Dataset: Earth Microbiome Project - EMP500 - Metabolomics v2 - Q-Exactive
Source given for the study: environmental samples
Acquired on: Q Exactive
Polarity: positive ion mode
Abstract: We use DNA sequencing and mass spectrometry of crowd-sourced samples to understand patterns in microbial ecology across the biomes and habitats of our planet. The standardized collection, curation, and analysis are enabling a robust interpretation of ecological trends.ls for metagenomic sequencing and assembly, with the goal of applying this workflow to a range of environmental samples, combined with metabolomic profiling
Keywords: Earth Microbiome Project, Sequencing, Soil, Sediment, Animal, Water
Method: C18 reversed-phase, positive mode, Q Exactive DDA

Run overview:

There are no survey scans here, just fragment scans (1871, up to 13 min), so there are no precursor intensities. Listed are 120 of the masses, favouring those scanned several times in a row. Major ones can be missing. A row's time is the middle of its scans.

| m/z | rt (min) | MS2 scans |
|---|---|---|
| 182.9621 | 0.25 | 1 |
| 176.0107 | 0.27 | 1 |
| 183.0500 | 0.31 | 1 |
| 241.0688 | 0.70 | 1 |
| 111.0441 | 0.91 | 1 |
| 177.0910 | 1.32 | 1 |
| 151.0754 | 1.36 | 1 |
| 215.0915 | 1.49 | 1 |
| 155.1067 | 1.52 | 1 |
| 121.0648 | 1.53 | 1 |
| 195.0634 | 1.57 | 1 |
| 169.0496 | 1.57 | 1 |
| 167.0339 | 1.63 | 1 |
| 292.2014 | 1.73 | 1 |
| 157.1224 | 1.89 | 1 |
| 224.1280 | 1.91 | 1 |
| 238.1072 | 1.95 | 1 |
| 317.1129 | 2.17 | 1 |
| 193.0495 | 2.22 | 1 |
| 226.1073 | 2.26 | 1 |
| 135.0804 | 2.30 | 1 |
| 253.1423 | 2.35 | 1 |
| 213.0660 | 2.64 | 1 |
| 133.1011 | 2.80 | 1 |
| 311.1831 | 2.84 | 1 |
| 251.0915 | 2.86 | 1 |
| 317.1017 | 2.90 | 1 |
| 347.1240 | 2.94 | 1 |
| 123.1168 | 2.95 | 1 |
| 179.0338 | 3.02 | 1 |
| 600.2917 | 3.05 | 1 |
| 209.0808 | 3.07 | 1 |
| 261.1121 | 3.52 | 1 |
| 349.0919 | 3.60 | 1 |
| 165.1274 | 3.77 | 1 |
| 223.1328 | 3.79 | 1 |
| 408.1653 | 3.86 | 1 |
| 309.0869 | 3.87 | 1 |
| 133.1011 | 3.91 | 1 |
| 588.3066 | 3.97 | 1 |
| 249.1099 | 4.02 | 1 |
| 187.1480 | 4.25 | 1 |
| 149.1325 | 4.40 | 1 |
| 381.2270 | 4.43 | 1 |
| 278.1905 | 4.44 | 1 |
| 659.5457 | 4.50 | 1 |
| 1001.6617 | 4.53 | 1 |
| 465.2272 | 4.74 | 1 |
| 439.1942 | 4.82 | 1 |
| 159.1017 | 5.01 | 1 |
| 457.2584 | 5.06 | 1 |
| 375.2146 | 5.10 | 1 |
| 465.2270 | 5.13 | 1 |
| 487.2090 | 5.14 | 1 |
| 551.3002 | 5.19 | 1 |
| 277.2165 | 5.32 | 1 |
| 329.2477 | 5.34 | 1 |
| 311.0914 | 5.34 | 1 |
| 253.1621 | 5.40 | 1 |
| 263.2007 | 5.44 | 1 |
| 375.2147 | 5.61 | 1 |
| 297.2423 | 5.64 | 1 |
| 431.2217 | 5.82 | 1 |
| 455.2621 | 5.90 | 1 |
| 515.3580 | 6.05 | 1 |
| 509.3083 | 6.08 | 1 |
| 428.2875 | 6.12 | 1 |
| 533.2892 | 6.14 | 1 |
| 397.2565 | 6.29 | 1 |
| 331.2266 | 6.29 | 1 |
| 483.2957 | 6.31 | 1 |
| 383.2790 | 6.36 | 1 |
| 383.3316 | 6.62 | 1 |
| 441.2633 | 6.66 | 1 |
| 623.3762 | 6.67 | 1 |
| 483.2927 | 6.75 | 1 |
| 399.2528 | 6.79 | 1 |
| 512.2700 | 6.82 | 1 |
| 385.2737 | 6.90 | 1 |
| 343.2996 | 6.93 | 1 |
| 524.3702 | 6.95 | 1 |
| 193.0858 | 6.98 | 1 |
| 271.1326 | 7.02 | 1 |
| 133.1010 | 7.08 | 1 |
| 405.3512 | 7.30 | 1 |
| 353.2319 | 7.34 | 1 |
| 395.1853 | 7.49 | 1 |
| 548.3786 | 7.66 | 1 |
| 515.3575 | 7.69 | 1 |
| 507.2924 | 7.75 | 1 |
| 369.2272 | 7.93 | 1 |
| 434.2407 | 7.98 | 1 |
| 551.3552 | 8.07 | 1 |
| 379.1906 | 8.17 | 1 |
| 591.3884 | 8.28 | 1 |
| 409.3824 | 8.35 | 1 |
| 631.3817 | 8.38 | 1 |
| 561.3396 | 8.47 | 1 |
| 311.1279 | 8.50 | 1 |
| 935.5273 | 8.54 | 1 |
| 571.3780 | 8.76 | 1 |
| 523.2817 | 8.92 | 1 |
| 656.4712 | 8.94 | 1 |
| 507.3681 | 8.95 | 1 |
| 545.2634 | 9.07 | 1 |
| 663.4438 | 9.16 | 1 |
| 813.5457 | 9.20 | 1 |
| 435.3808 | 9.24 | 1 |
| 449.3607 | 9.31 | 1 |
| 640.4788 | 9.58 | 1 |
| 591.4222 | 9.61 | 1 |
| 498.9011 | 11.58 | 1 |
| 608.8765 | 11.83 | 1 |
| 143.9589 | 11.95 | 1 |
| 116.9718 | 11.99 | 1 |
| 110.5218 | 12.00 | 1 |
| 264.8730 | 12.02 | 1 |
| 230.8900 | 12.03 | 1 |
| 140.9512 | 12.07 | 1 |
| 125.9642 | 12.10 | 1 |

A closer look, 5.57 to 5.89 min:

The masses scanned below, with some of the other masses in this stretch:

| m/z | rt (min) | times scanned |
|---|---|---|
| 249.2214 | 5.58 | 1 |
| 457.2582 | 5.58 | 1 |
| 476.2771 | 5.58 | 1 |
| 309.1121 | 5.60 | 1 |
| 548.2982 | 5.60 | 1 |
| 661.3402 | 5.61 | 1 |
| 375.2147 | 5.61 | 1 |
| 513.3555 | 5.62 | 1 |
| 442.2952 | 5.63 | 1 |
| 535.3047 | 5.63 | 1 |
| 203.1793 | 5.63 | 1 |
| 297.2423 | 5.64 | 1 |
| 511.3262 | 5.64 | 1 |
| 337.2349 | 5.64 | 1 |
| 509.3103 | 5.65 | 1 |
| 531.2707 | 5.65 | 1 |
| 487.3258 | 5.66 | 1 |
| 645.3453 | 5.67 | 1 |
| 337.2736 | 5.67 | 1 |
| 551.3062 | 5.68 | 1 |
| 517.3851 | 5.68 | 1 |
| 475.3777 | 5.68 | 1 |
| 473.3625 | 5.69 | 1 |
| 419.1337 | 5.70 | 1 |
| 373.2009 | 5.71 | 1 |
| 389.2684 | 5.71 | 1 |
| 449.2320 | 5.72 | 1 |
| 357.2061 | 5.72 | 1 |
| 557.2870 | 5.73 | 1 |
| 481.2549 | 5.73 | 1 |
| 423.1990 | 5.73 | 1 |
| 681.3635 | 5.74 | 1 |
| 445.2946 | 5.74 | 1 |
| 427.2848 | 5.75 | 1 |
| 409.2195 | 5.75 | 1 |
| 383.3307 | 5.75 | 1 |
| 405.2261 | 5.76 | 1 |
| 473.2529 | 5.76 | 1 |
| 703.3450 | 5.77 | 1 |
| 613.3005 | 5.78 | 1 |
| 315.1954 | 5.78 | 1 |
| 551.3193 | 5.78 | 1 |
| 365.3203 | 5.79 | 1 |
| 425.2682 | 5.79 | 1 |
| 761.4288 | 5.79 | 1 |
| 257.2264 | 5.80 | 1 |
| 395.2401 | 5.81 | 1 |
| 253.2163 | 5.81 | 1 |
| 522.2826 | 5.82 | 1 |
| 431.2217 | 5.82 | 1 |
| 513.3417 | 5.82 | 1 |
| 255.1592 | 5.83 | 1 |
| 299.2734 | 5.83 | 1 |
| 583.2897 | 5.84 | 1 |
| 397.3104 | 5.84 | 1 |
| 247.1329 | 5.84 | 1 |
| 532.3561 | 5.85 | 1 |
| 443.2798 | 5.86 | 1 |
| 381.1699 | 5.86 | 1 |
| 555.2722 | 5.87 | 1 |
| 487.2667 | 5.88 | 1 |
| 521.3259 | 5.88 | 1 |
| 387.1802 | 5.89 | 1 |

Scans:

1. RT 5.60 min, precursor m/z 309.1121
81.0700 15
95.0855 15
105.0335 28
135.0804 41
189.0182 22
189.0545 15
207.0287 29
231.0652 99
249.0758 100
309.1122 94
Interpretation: C19H17O4+; most likely C19H16O4 as [M+H]+. No structure assigned. Estimated probability 0.95.
Peak formulas, by exact mass:
- m/z 309.1122 C19H17O4+ (precursor)
- m/z 231.0652 C13H11O4+ loss of C6H6
- m/z 189.0545 C11H9O3+ loss of C8H8O
- m/z 135.0804 C9H11O+ loss of C10H6O3
- m/z 105.0335 C7H5O+
- m/z 95.0855 C7H11+
- m/z 81.0700 C6H9+

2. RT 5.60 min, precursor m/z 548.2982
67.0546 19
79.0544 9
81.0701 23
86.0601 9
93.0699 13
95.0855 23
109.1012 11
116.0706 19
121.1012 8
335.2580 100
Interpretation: Ranked ion formulas (unconfirmed): C26H47NO9P+, score 0.79. The first would be C26H46NO9P as [M+H]+. Assuming C26H47NO9P+: fragment formulas: 335.2580 C21H35O3+, 116.0706 C5H10NO2+, 109.1012 C8H13+, 95.0855 C7H11+, 93.0699 C7H9+, 86.0601 C4H8NO+, 81.0701 C6H9+, 79.0544 C6H7+, 67.0546 C5H7+. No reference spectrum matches.

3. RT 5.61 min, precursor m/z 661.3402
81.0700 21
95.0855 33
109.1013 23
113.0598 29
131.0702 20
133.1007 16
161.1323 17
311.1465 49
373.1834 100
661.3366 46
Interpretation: Low-mass fragments fit 161.1323 C12H17+, 133.1007 C10H13+, 131.0702 C6H11O3+, 113.0598 C6H9O2+, 109.1013 C8H13+, 95.0855 C7H11+, 81.0700 C6H9+. Ranked ion formulas (unconfirmed): C30H54NaO14+, score 0.38. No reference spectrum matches.

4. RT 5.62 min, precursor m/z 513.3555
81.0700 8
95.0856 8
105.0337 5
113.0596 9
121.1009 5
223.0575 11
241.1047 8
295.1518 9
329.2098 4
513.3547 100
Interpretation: Tentative composition C30H50NaO5+. Estimated probability 0.66.
Peak formulas, by exact mass:
- m/z 513.3547 C30H50NaO5+ (precursor)
- m/z 295.1518 C14H24NaO5+
- m/z 241.1047 C10H18NaO5+
- m/z 223.0575 C9H12NaO5+
- m/z 113.0596 C6H9O2+
- m/z 105.0337 C7H5O+
- m/z 95.0856 C7H11+
- m/z 81.0700 C6H9+

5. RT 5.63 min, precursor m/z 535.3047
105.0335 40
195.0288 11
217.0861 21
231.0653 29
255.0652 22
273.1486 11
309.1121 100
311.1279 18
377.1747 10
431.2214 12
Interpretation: C33H43O6+; most likely C33H42O6 as [M+H]+. No structure assigned. Estimated probability 0.79.
Peak formulas, by exact mass:
- m/z 431.2214 C28H31O4+ loss of C5H12O2
- m/z 377.1747 C24H25O4+ loss of C9H18O2
- m/z 311.1279 C19H19O4+
- m/z 309.1121 C19H17O4+
- m/z 273.1486 C17H21O3+
- m/z 255.0652 C15H11O4+
- m/z 231.0653 C13H11O4+
- m/z 217.0861 C13H13O3+
- m/z 195.0288 C9H7O5+
- m/z 105.0335 C7H5O+

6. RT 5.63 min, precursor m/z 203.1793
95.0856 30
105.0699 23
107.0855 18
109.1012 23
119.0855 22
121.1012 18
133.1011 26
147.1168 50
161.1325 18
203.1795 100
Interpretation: The ion is C15H23+. Estimated probability 1.00.
Peak formulas, by exact mass:
- m/z 203.1795 C15H23+ (precursor)
- m/z 161.1325 C12H17+ loss of C3H6
- m/z 147.1168 C11H15+ loss of C4H8
- m/z 133.1011 C10H13+ loss of C5H10
- m/z 119.0855 C9H11+ loss of C6H12
- m/z 109.1012 C8H13+ loss of C7H10
- m/z 107.0855 C8H11+ loss of C7H12
- m/z 105.0699 C8H9+ loss of C7H14
- m/z 95.0856 C7H11+ loss of C8H12

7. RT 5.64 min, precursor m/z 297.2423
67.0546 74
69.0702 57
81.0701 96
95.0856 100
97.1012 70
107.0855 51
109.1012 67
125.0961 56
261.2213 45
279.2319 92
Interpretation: Tentatively the lipid FA 18:1;O2 (C18H34O4, [M+H-H2O]+). Estimated probability 0.55.
Peak formulas, by exact mass:
- m/z 279.2319 C18H31O2+ loss of H2O
- m/z 261.2213 C18H29O+ loss of 2 H2O
- m/z 125.0961 C8H13O+ loss of C10H20O2
- m/z 109.1012 C8H13+ loss of C10H20O3
- m/z 107.0855 C8H11+ loss of C10H22O3
- m/z 97.1012 C7H13+
- m/z 95.0856 C7H11+
- m/z 81.0701 C6H9+
- m/z 69.0702 C5H9+
- m/z 67.0546 C5H7+

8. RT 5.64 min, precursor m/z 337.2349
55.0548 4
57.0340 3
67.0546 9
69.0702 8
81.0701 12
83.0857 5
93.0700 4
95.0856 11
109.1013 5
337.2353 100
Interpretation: Tentative composition C18H34NaO4+. Estimated probability 0.53.
Peak formulas, by exact mass:
- m/z 337.2353 C18H34NaO4+ (precursor)
- m/z 109.1013 C8H13+
- m/z 95.0856 C7H11+
- m/z 93.0700 C7H9+
- m/z 83.0857 C6H11+
- m/z 81.0701 C6H9+
- m/z 69.0702 C5H9+
- m/z 67.0546 C5H7+
- m/z 57.0340 C3H5O+
- m/z 55.0548 C4H7+

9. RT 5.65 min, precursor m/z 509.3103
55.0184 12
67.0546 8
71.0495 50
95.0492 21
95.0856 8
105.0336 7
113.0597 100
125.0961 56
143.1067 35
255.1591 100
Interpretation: Tentative composition C28H45O8+. Estimated probability 0.55.
Peak formulas, by exact mass:
- m/z 255.1591 C14H23O4+
- m/z 143.1067 C8H15O2+
- m/z 125.0961 C8H13O+
- m/z 113.0597 C6H9O2+
- m/z 105.0336 C7H5O+
- m/z 95.0856 C7H11+
- m/z 95.0492 C6H7O+
- m/z 71.0495 C4H7O+
- m/z 67.0546 C5H7+
- m/z 55.0184 C3H3O+

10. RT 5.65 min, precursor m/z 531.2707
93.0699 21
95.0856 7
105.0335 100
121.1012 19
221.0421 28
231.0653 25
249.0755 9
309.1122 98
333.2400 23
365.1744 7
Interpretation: Low-mass fragments fit 95.0856 C7H11+, 93.0699 C7H9+. No confident formula. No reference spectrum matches.

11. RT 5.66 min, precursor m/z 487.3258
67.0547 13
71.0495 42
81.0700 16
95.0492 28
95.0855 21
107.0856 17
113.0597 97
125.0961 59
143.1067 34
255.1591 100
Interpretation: Tentative composition C26H47O8+. Estimated probability 0.53.
Peak formulas, by exact mass:
- m/z 255.1591 C14H23O4+
- m/z 143.1067 C8H15O2+
- m/z 125.0961 C8H13O+
- m/z 113.0597 C6H9O2+
- m/z 107.0856 C8H11+
- m/z 95.0855 C7H11+
- m/z 95.0492 C6H7O+
- m/z 81.0700 C6H9+
- m/z 71.0495 C4H7O+
- m/z 67.0547 C5H7+

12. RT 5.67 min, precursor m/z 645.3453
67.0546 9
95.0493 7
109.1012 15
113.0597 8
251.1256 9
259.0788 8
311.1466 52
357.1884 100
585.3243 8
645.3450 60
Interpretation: Low-mass fragments fit 113.0597 C6H9O2+, 109.1012 C8H13+, 95.0493 C6H7O+, 67.0546 C5H7+. Ranked ion formulas (unconfirmed): C30H54NaO13+, score 0.35. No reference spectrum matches.

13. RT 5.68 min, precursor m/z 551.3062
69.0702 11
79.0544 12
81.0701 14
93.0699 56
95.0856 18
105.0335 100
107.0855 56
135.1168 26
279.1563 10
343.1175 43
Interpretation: Low-mass fragments fit 135.1168 C10H15+, 107.0855 C8H11+, 95.0856 C7H11+, 93.0699 C7H9+, 81.0701 C6H9+, 79.0544 C6H7+, 69.0702 C5H9+. No confident formula. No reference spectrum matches.

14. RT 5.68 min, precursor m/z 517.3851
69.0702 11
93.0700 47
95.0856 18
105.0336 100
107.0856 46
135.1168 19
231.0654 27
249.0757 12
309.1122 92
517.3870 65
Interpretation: Low-mass fragments fit 135.1168 C10H15+, 107.0856 C8H11+, 95.0856 C7H11+, 93.0700 C7H9+, 69.0702 C5H9+. No confident formula. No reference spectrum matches.

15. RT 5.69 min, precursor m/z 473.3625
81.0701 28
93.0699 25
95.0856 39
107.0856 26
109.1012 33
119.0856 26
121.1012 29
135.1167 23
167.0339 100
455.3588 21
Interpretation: C30H49O4+; most likely C30H48O4 as [M+H]+. No structure assigned. Estimated probability 0.70.
Peak formulas, by exact mass:
- m/z 167.0339 C8H7O4+
- m/z 135.1167 C10H15+
- m/z 119.0856 C9H11+
- m/z 109.1012 C8H13+
- m/z 107.0856 C8H11+
- m/z 95.0856 C7H11+
- m/z 93.0699 C7H9+
- m/z 81.0701 C6H9+

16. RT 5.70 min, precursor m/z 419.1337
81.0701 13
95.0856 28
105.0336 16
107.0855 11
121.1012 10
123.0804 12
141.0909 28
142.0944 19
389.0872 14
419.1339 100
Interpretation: Low-mass fragments fit 141.0909 C8H13O2+, 123.0804 C8H11O+, 107.0855 C8H11+, 95.0856 C7H11+, 81.0701 C6H9+. No confident formula. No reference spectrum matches.

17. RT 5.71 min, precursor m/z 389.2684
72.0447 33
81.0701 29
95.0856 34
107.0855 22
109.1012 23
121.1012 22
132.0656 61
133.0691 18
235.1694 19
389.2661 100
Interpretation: Low-mass fragments fit 132.0656 C5H10NO3+, 109.1012 C8H13+, 107.0855 C8H11+, 95.0856 C7H11+, 81.0701 C6H9+, 72.0447 C3H6NO+. No confident formula. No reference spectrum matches.

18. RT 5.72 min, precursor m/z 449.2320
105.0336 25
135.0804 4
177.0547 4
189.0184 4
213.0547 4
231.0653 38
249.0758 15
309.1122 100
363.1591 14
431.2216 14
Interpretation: C28H33O5+; most likely C28H32O5 as [M+H]+. No structure assigned. Estimated probability 0.88.
Peak formulas, by exact mass:
- m/z 431.2216 C28H31O4+ loss of H2O
- m/z 363.1591 C23H23O4+ loss of C5H10O
- m/z 309.1122 C19H17O4+ loss of C9H16O
- m/z 249.0758 C13H13O5+
- m/z 231.0653 C13H11O4+
- m/z 135.0804 C9H11O+
- m/z 105.0336 C7H5O+

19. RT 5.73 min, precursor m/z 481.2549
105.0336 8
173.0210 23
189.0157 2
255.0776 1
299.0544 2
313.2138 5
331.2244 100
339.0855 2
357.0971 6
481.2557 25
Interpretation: Ranked ion formulas (unconfirmed): C27H38NaO6+, score 0.16. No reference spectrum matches.

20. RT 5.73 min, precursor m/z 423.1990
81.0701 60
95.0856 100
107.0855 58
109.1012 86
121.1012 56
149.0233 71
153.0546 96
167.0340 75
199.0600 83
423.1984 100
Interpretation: Tentative composition C20H32NaO8+. Estimated probability 0.53.
Peak formulas, by exact mass:
- m/z 423.1984 C20H32NaO8+ (precursor)
- m/z 199.0600 C9H11O5+
- m/z 167.0340 C8H7O4+
- m/z 153.0546 C8H9O3+
- m/z 149.0233 C8H5O3+
- m/z 109.1012 C8H13+
- m/z 107.0855 C8H11+
- m/z 95.0856 C7H11+
- m/z 81.0701 C6H9+

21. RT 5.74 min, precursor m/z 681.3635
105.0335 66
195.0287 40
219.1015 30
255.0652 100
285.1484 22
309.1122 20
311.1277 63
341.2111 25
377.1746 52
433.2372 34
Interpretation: Tentative composition C39H53O10+. Estimated probability 0.76.
Peak formulas, by exact mass:
- m/z 433.2372 C28H33O4+
- m/z 377.1746 C24H25O4+
- m/z 341.2111 C22H29O3+
- m/z 311.1277 C19H19O4+
- m/z 309.1122 C19H17O4+
- m/z 285.1484 C18H21O3+
- m/z 255.0652 C15H11O4+
- m/z 219.1015 C13H15O3+
- m/z 195.0287 C9H7O5+
- m/z 105.0335 C7H5O+

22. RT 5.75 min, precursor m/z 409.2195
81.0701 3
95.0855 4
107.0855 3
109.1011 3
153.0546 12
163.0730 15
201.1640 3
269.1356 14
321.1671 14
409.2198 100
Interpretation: Tentative composition C20H34NaO7+. Estimated probability 0.63.
Peak formulas, by exact mass:
- m/z 409.2198 C20H34NaO7+ (precursor)
- m/z 321.1671 C16H26NaO5+ loss of C4H8O2
- m/z 269.1356 C12H22NaO5+ loss of C8H12O2
- m/z 201.1640 C15H21+
- m/z 163.0730 C8H12NaO2+
- m/z 153.0546 C8H9O3+
- m/z 109.1011 C8H13+
- m/z 107.0855 C8H11+
- m/z 95.0855 C7H11+
- m/z 81.0701 C6H9+

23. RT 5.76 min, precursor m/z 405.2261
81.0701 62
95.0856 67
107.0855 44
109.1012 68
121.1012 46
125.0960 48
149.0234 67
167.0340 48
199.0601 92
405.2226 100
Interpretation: Ranked ion formulas (unconfirmed): C23H33O6+, score 0.86. Assuming C23H33O6+: fragments: 199.0601 C9H11O5+, 167.0340 C8H7O4+, 149.0234 C8H5O3+, 125.0960 C8H13O+, 109.1012 C8H13+, 107.0855 C8H11+, 95.0856 C7H11+, 81.0701 C6H9+. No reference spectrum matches.

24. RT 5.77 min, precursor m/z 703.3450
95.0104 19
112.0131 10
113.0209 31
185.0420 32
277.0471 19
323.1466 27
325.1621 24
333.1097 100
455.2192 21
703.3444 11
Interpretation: Tentative composition C39H52NaO10+. Another ion of the same compound would help confirm this. Estimated probability 0.74.
Peak formulas, by exact mass:
- m/z 703.3444 C39H52NaO10+ (precursor)
- m/z 455.2192 C28H32NaO4+
- m/z 333.1097 C19H18NaO4+
- m/z 325.1621 C15H26NaO6+
- m/z 323.1466 C15H24NaO6+
- m/z 277.0471 C15H10NaO4+
- m/z 185.0420 C6H10NaO5+
- m/z 113.0209 C3H6NaO3+
- m/z 95.0104 C3H4NaO2+

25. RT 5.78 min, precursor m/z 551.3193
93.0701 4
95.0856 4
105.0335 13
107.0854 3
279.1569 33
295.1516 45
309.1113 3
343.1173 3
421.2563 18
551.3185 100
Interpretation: Tentative composition C28H48NaO9+. Estimated probability 0.53.
Peak formulas, by exact mass:
- m/z 551.3185 C28H48NaO9+ (precursor)
- m/z 421.2563 C22H38NaO6+ loss of C6H10O3
- m/z 295.1516 C14H24NaO5+
- m/z 279.1569 C14H24NaO4+
- m/z 107.0854 C8H11+
- m/z 105.0335 C7H5O+
- m/z 95.0856 C7H11+
- m/z 93.0701 C7H9+

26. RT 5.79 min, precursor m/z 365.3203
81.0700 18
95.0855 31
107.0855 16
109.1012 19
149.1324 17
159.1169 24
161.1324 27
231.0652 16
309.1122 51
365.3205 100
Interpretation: Tentative composition C27H41+. Estimated probability 0.88.
Peak formulas, by exact mass:
- m/z 365.3205 C27H41+ (precursor)
- m/z 161.1324 C12H17+
- m/z 159.1169 C12H15+
- m/z 149.1324 C11H17+
- m/z 109.1012 C8H13+
- m/z 107.0855 C8H11+
- m/z 95.0855 C7H11+
- m/z 81.0700 C6H9+

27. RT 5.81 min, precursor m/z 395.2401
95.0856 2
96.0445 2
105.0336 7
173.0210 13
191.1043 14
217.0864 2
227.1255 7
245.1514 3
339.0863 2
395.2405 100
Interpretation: Tentative composition C20H36NaO6+. Estimated probability 0.53.
Peak formulas, by exact mass:
- m/z 395.2405 C20H36NaO6+ (precursor)
- m/z 245.1514 C14H22NaO2+ loss of C6H14O4
- m/z 227.1255 C10H20NaO4+ loss of C10H16O2
- m/z 191.1043 C10H16NaO2+
- m/z 105.0336 C7H5O+
- m/z 95.0856 C7H11+

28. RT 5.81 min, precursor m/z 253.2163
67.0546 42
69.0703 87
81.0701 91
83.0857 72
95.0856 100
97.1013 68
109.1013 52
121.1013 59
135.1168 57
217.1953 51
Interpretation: The ion is C16H29O2+. Estimated probability 1.00. Class: Fatty Acyls.
Peak formulas, by exact mass:
- m/z 217.1953 C16H25+ loss of 2 H2O
- m/z 135.1168 C10H15+ loss of C6H14O2
- m/z 109.1013 C8H13+ loss of C8H16O2
- m/z 97.1013 C7H13+ loss of C9H16O2
- m/z 95.0856 C7H11+ loss of C9H18O2
- m/z 83.0857 C6H11+ loss of C10H18O2
- m/z 81.0701 C6H9+ loss of C10H20O2
- m/z 69.0703 C5H9+ loss of C11H20O2
- m/z 67.0546 C5H7+ loss of C11H22O2

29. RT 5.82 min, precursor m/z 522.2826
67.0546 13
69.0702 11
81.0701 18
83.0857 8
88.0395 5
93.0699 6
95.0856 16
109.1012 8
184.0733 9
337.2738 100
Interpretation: The ion is C24H45NO9P+. Estimated probability 0.99.
Peak formulas, by exact mass:
- m/z 337.2738 C21H37O3+ loss of C3H8NO6P
- m/z 184.0733 C5H15NO4P+
- m/z 109.1012 C8H13+
- m/z 95.0856 C7H11+
- m/z 93.0699 C7H9+
- m/z 88.0395 C3H6NO2+
- m/z 83.0857 C6H11+
- m/z 81.0701 C6H9+
- m/z 69.0702 C5H9+
- m/z 67.0546 C5H7+

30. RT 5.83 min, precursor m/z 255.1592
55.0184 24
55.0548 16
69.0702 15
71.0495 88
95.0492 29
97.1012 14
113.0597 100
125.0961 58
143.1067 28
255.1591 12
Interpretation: The ion is C14H23O4+. Estimated probability 0.98.
Peak formulas, by exact mass:
- m/z 255.1591 C14H23O4+ (precursor)
- m/z 143.1067 C8H15O2+ loss of C6H8O2
- m/z 125.0961 C8H13O+ loss of C6H10O3
- m/z 113.0597 C6H9O2+ loss of C8H14O2
- m/z 97.1012 C7H13+ loss of C7H10O4
- m/z 95.0492 C6H7O+ loss of C8H16O3
- m/z 71.0495 C4H7O+ loss of C10H16O3
- m/z 69.0702 C5H9+ loss of C9H14O4
- m/z 55.0548 C4H7+
- m/z 55.0184 C3H3O+

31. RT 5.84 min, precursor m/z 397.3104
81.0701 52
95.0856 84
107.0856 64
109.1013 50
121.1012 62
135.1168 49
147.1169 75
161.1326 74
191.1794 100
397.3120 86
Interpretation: The ion is C27H41O2+. Estimated probability 0.99.
Peak formulas, by exact mass:
- m/z 397.3120 C27H41O2+ (precursor)
- m/z 191.1794 C14H23+
- m/z 161.1326 C12H17+
- m/z 147.1169 C11H15+
- m/z 135.1168 C10H15+
- m/z 109.1013 C8H13+
- m/z 107.0856 C8H11+
- m/z 95.0856 C7H11+
- m/z 81.0701 C6H9+

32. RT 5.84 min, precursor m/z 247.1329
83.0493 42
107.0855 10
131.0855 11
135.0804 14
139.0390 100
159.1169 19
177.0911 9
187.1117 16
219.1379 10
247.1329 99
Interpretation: The ion is C15H19O3+. Estimated probability 1.00.
Peak formulas, by exact mass:
- m/z 247.1329 C15H19O3+ (precursor)
- m/z 219.1379 C14H19O2+ loss of CO
- m/z 187.1117 C13H15O+ loss of C2H4O2
- m/z 177.0911 C11H13O2+ loss of C4H6O
- m/z 159.1169 C12H15+ loss of C3H4O3
- m/z 139.0390 C7H7O3+ loss of C8H12
- m/z 135.0804 C9H11O+ loss of C6H8O2
- m/z 131.0855 C10H11+ loss of C5H8O3
- m/z 107.0855 C8H11+ loss of C7H8O3
- m/z 83.0493 C5H7O+ loss of C10H12O2

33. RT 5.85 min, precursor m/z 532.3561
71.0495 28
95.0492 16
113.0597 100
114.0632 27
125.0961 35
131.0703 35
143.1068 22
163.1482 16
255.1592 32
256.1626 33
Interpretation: Low-mass fragments fit 163.1482 C12H19+, 143.1068 C8H15O2+, 131.0703 C6H11O3+, 125.0961 C8H13O+, 113.0597 C6H9O2+, 95.0492 C6H7O+, 71.0495 C4H7O+. No confident formula. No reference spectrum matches.

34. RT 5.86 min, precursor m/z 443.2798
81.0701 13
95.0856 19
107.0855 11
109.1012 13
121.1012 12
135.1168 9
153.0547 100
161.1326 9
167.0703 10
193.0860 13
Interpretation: The ion is C27H39O5+. Estimated probability 1.00.
Peak formulas, by exact mass:
- m/z 193.0860 C11H13O3+
- m/z 167.0703 C9H11O3+
- m/z 161.1326 C12H17+
- m/z 153.0547 C8H9O3+
- m/z 135.1168 C10H15+
- m/z 109.1012 C8H13+
- m/z 107.0855 C8H11+
- m/z 95.0856 C7H11+
- m/z 81.0701 C6H9+

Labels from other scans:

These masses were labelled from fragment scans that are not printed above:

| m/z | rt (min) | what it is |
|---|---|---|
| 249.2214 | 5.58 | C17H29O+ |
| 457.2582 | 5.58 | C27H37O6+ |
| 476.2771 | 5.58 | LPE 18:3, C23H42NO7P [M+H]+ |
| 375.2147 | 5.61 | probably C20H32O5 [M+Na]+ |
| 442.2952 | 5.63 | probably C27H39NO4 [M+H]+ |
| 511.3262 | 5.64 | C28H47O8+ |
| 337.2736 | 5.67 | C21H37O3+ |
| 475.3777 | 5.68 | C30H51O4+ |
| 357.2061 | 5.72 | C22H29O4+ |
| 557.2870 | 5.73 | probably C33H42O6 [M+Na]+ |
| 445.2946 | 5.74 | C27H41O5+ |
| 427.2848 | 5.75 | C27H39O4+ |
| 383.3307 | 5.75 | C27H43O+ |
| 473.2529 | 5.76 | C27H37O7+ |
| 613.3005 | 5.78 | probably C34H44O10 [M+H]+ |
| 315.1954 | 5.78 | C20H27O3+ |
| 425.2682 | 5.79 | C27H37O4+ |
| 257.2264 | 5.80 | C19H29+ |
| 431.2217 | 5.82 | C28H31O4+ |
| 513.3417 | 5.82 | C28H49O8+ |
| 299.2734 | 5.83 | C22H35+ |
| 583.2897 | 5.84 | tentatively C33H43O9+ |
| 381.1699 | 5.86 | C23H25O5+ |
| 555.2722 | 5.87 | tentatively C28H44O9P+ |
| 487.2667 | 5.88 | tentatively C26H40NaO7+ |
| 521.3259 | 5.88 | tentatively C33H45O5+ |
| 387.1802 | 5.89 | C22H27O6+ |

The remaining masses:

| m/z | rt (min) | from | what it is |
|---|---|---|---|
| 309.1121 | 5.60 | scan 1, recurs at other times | probably C19H16O4 [M+H]+ (perhaps background, or a peak's tail) |
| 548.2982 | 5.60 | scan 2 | unlabelled |
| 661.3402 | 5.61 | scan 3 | unlabelled |
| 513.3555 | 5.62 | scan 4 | tentatively C30H50NaO5+ |
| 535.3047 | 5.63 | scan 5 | probably C33H42O6 [M+H]+ |
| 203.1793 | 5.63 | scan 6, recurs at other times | C15H23+ (perhaps background, or a peak's tail) |
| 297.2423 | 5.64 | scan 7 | tentatively FA 18:1;O2, C18H34O4 [M+H-H2O]+ |
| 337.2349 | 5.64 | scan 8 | tentatively C18H34NaO4+ |
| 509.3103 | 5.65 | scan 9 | tentatively C28H45O8+ |
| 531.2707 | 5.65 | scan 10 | unlabelled |
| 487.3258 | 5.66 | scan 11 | tentatively C26H47O8+ |
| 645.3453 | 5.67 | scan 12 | unlabelled |
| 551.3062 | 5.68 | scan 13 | unlabelled |
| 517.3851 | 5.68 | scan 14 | unlabelled |
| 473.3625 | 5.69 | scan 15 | probably C30H48O4 [M+H]+ |
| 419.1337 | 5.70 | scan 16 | unlabelled |
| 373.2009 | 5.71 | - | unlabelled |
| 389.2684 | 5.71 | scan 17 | unlabelled |
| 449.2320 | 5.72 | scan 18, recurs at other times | probably C28H32O5 [M+H]+ (perhaps background, or a peak's tail) |
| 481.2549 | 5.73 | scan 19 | unlabelled |
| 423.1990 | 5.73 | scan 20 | tentatively C20H32NaO8+ |
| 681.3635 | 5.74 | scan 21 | tentatively C39H53O10+ |
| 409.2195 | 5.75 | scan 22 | tentatively C20H34NaO7+ |
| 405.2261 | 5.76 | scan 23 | unlabelled |
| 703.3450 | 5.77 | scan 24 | tentatively C39H52NaO10+ |
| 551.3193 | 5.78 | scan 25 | tentatively C28H48NaO9+ |
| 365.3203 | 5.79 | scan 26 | tentatively C27H41+ |
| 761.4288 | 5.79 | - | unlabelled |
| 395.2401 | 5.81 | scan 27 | tentatively C20H36NaO6+ |
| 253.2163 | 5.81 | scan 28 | C16H29O2+ |
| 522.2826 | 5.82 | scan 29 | C24H45NO9P+ |
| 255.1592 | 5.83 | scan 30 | C14H23O4+ |
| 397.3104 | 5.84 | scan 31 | C27H41O2+ |
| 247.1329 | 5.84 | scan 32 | C15H19O3+ |
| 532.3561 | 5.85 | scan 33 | unlabelled |
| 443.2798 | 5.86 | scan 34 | C27H39O5+ |